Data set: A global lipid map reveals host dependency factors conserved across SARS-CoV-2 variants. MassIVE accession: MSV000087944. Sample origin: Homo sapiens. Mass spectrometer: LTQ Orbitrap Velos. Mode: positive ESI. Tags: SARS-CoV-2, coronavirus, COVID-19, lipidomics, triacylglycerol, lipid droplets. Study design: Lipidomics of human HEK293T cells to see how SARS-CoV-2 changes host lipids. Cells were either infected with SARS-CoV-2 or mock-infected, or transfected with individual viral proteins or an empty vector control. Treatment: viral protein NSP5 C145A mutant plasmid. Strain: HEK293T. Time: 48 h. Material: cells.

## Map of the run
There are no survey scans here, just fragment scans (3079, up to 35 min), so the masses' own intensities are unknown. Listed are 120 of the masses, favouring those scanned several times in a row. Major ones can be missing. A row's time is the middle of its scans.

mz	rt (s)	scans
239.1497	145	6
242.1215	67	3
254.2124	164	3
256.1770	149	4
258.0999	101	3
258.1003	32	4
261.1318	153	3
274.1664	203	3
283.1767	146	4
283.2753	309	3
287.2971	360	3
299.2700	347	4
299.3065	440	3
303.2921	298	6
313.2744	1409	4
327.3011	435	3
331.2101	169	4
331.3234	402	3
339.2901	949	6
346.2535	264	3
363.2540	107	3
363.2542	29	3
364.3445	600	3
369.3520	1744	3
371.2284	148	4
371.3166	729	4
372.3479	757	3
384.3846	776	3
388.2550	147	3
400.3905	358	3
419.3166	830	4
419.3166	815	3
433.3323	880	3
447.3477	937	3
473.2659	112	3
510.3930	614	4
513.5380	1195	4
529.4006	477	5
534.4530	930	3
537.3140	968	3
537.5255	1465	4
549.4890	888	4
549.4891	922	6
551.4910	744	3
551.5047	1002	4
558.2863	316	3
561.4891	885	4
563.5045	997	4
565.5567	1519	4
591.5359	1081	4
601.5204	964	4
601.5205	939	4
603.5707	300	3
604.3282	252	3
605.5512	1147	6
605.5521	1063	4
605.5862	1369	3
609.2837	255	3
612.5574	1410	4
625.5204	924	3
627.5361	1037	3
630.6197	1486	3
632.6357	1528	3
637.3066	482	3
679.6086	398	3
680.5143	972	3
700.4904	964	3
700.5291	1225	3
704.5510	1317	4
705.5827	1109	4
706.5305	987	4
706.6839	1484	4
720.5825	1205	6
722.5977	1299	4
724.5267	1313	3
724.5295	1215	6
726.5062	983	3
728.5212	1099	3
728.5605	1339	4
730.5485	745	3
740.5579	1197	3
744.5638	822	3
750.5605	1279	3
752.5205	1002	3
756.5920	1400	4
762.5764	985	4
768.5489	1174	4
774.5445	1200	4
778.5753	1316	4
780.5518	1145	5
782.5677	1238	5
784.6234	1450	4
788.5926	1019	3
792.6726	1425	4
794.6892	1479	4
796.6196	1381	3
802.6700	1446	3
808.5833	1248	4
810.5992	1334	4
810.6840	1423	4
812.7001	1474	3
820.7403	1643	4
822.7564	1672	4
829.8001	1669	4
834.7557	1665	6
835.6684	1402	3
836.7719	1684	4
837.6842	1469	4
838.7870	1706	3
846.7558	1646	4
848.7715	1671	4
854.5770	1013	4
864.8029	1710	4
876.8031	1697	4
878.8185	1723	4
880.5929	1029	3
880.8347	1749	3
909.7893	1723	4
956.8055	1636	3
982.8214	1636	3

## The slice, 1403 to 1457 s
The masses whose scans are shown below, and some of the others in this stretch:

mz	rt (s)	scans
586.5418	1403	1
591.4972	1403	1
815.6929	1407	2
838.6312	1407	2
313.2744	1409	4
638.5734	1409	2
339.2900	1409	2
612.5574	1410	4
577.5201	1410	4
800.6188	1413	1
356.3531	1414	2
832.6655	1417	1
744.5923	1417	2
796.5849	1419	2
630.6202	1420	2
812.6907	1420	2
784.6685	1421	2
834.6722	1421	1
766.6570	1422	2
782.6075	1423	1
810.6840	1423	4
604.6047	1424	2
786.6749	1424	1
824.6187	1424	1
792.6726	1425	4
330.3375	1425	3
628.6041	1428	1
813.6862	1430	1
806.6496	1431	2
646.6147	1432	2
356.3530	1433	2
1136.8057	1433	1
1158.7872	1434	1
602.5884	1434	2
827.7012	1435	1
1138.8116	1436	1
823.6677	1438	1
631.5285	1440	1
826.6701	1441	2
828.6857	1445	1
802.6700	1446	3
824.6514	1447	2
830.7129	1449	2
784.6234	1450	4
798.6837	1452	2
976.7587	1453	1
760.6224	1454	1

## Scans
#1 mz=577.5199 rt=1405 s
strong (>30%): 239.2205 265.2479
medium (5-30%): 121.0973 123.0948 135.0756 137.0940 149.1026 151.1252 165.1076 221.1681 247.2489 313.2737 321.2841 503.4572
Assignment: Ion formula probably C37H69O4+. Much of the strong signal is not assigned to this ion.

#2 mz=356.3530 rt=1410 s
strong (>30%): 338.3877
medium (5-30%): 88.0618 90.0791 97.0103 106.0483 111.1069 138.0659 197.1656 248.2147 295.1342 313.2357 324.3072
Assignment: Composition C22H46NO2+; not identified further. Much of the strong signal is not assigned to this ion.

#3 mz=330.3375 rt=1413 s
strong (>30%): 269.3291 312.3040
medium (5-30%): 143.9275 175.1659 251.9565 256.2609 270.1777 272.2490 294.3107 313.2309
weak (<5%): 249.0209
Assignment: Ion formula probably C20H44NO2+. A better scan would help confirm this.

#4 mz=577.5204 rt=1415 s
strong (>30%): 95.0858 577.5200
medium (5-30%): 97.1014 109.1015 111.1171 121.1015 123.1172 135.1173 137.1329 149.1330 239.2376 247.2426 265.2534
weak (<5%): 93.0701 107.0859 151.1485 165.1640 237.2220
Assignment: Composition C37H69O4+; not identified further. Estimated probability 1.00. Likely class: Glycerolipids.
Peak formulas, by exact mass:
  93.0701 = C7H9+
  95.0858 = C7H11+
  97.1014 = C7H13+
  107.0859 = C8H11+
  109.1015 = C8H13+
  111.1171 = C8H15+
  121.1015 = C9H13+
  123.1172 = C9H15+
  135.1173 = C10H15+
  137.1329 = C10H17+
  149.1330 = C11H17+
  151.1485 = C11H19+
  165.1640 = C12H21+
  237.2220 = C16H29O+
  239.2376 = C16H31O+
  247.2426 = C18H31+
  265.2534 = C18H33O+
  577.5200 = C37H69O4+ (precursor)

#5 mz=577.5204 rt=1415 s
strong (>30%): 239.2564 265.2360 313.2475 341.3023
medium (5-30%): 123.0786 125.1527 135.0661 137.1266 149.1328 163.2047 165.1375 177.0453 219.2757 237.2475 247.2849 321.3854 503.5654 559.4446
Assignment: Ion formula probably C37H69O4+. Much of the strong signal is not assigned to this ion.

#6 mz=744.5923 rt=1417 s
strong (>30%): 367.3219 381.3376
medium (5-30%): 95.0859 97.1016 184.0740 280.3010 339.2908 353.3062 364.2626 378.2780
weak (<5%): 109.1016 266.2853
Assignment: Likely formula C42H82NO7P ([M+H]+, ion C42H83NO7P+). Estimated probability 1.00.
Peak formulas, by exact mass:
  95.0859 = C7H11+
  97.1016 = C7H13+
  109.1016 = C8H13+
  184.0740 = C5H15NO4P+
  266.2853 = C18H36N+
  280.3010 = C19H38N+
  339.2908 = C21H39O3+
  353.3062 = C22H41O3+
  364.2626 = C18H39NO4P+
  367.3219 = C23H43O3+
  378.2780 = C19H41NO4P+
  381.3376 = C24H45O3+

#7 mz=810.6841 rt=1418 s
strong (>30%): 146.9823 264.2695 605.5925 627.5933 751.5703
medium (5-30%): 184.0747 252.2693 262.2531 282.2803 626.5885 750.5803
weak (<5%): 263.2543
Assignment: [M+H]+ of HexCer 18:1;O2/24:1, C48H91NO8 (rule-based lipid annotation).
Peak formulas, by exact mass:
  252.2693 = C17H34N+
  262.2531 = C18H32N+
  264.2695 = C18H34N+
  282.2803 = C18H36NO+
  627.5933 = C39H79O5+

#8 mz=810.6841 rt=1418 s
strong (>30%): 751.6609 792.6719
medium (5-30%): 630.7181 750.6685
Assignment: Lipid HexCer 42:2;O2 (C48H91NO8, [M+H]+); chains and positions are not fixed. Estimated probability 0.90.
Peak formulas, by exact mass:
  792.6719 = C48H90NO7+ loss of H2O

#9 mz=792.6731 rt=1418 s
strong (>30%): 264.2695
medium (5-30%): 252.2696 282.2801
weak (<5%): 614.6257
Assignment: Probably HexCer 42:2;O2, C48H91NO8, as [M+H-H2O]+. Estimated probability 0.82.
Peak formulas, by exact mass:
  252.2696 = C17H34N+
  264.2695 = C18H34N+
  282.2801 = C18H36NO+
  614.6257 = C42H80NO+

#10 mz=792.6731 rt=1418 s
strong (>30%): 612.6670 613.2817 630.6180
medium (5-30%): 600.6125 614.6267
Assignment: Ion formula probably C48H90NO7+.

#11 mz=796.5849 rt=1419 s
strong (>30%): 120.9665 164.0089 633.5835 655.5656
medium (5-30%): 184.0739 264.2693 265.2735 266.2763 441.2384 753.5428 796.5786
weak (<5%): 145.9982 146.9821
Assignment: Ion formula probably C43H84NNaO8P+. Estimated probability 0.71.
Peak formulas, by exact mass:
  145.9982 = C2H6NNaO3P+
  146.9821 = C2H5NaO4P+
  164.0089 = C2H8NNaO4P+
  264.2693 = C18H34N+
  441.2384 = C21H39NaO6P+
  633.5835 = C41H77O4+
  655.5656 = C41H76NaO4+
  753.5428 = C41H79NaO8P+ loss of C2H5N
  796.5786 = C43H84NNaO8P+ (precursor)

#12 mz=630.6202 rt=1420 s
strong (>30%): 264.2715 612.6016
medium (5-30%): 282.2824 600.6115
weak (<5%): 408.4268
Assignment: Composition C42H80NO2+; not identified further. A better scan would help confirm this.

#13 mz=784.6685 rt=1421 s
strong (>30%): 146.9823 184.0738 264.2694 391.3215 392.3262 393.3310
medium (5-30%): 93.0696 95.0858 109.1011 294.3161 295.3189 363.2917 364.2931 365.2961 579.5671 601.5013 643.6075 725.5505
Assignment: [M+H]+ of HexCer 18:1;O2/22:0, C46H89NO8 (rule-based lipid annotation).
Peak formulas, by exact mass:
  93.0696 = C7H9+
  95.0858 = C7H11+
  109.1011 = C8H13+
  264.2694 = C18H34N+
  294.3161 = C20H40N+
  363.2917 = C23H39O3+
  391.3215 = C25H43O3+

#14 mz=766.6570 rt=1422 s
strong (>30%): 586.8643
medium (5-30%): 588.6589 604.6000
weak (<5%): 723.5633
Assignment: Composition C46H88NO7+; not identified further. A better scan would help confirm this. Much of the strong signal is not assigned to this ion.

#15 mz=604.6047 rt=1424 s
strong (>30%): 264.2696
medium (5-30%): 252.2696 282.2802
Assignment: Composition C40H78NO2+; not identified further. Estimated probability 1.00.
Peak formulas, by exact mass:
  252.2696 = C17H34N+
  264.2696 = C18H34N+
  282.2802 = C18H36NO+

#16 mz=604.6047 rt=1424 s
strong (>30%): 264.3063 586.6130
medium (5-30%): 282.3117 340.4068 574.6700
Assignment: Ion formula probably C40H78NO2+. A better scan would help confirm this. Much of the strong signal is not assigned to this ion.

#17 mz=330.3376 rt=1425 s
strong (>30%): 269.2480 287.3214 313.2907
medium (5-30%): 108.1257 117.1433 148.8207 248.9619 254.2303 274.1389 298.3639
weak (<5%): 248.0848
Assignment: Ion formula probably C20H44NO2+. Much of the strong signal is not assigned to this ion.

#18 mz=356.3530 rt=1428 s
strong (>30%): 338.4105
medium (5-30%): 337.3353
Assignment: Composition C22H46NO2+; not identified further. Much of the strong signal is not assigned to this ion.

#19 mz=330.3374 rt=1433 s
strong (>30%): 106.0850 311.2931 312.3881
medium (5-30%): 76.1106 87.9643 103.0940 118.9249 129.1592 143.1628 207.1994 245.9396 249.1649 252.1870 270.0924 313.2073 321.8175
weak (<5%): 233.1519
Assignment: Ion formula probably C20H44NO2+. Much of the strong signal is not assigned to this ion.

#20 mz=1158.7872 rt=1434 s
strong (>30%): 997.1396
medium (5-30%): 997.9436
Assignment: Ion formula probably C60H113NNaO18+. This ion alone may not settle the call. Much of the strong signal is not assigned to this ion.

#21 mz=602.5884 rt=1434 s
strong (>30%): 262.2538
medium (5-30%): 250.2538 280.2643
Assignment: Composition C40H76NO2+; not identified further. Estimated probability 1.00.
Peak formulas, by exact mass:
  250.2538 = C17H32N+
  262.2538 = C18H32N+
  280.2643 = C18H34NO+

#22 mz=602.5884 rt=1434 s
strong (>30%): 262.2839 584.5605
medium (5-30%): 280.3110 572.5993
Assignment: Composition C40H76NO2+; not identified further. A better scan would help confirm this. Much of the strong signal is not assigned to this ion.

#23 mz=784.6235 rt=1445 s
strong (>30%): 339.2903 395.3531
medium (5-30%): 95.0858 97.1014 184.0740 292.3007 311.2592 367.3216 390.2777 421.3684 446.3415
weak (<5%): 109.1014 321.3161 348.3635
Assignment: Lipid PE O-40:3 (C45H86NO7P, [M+H]+); chains and positions are not fixed. Estimated probability 0.99.
Peak formulas, by exact mass:
  95.0858 = C7H11+
  97.1014 = C7H13+
  109.1014 = C8H13+
  184.0740 = C5H15NO4P+
  292.3007 = C20H38N+
  311.2592 = C19H35O3+
  321.3161 = C22H41O+
  339.2903 = C21H39O3+
  348.3635 = C24H46N+
  367.3216 = C23H43O3+
  390.2777 = C20H41NO4P+
  395.3531 = C25H47O3+
  421.3684 = C27H49O3+
  446.3415 = C24H49NO4P+

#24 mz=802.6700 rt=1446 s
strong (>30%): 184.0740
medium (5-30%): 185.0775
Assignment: Level 3: PC O-38:1 | C46H92NO7P | [M+H]+. Sum composition; the individual chains are not resolved.
Peak formulas, by exact mass:
  184.0740 = C5H15NO4P+

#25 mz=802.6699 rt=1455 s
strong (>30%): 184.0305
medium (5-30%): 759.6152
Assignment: Composition C46H93NO7P+; not identified further. A better scan would help confirm this.

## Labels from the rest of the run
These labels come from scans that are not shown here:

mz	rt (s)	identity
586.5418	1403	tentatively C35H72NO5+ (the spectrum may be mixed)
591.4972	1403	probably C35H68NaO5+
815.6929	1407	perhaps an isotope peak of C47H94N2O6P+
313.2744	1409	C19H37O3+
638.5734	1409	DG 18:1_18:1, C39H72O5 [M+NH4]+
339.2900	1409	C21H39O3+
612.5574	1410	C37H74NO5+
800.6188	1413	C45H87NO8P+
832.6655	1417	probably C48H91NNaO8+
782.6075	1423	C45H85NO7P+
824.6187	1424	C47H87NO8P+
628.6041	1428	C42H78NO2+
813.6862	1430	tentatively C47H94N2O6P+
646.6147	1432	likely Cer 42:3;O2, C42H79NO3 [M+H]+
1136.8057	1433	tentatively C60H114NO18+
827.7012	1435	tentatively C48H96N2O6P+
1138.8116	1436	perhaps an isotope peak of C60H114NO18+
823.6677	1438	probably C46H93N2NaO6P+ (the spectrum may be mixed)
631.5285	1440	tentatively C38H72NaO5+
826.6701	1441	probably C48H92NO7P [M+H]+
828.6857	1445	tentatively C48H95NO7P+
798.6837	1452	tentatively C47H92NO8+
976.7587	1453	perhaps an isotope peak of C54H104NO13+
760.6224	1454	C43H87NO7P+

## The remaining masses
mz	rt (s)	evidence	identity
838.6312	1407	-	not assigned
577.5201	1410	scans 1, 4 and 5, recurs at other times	tentatively C37H69O4+ (the spectrum may be mixed) (perhaps background, or a peak's tail)
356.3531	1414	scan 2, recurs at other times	probably C22H46NO2+ (the spectrum may be mixed) (perhaps background, or a peak's tail)
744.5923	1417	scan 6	probably C42H82NO7P [M+H]+
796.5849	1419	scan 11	tentatively C43H84NNaO8P+
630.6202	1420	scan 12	probably C42H80NO2+
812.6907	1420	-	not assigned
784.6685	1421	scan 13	HexCer 18:1;O2/22:0, C46H89NO8 [M+H]+
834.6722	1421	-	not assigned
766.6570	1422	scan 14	probably C46H88NO7+ (the spectrum may be mixed)
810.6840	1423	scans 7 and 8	HexCer 18:1;O2/24:1, C48H91NO8 [M+H]+
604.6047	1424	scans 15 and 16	C40H78NO2+
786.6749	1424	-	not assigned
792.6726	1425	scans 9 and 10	likely HexCer 42:2;O2, C48H91NO8 [M+H-H2O]+
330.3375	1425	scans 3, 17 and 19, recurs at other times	tentatively C20H44NO2+ (perhaps background, or a peak's tail)
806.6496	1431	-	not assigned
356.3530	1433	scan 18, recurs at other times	probably C22H46NO2+ (the spectrum may be mixed) (perhaps background, or a peak's tail)
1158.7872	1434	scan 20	tentatively C60H113NNaO18+ (the spectrum may be mixed)
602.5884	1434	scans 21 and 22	C40H76NO2+
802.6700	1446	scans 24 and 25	PC O-38:1, C46H92NO7P [M+H]+
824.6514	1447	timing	probably [M+Na]+ of the molecule that gives 802.6700 (PC O-38:1)
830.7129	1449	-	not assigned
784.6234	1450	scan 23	PE O-40:3, C45H86NO7P [M+H]+

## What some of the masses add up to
- At 1446 s, 2 masses probably come from one molecule, PC O-38:1 (C46H92NO7P): 802.6700 [M+H]+ and 824.6514 [M+Na]+.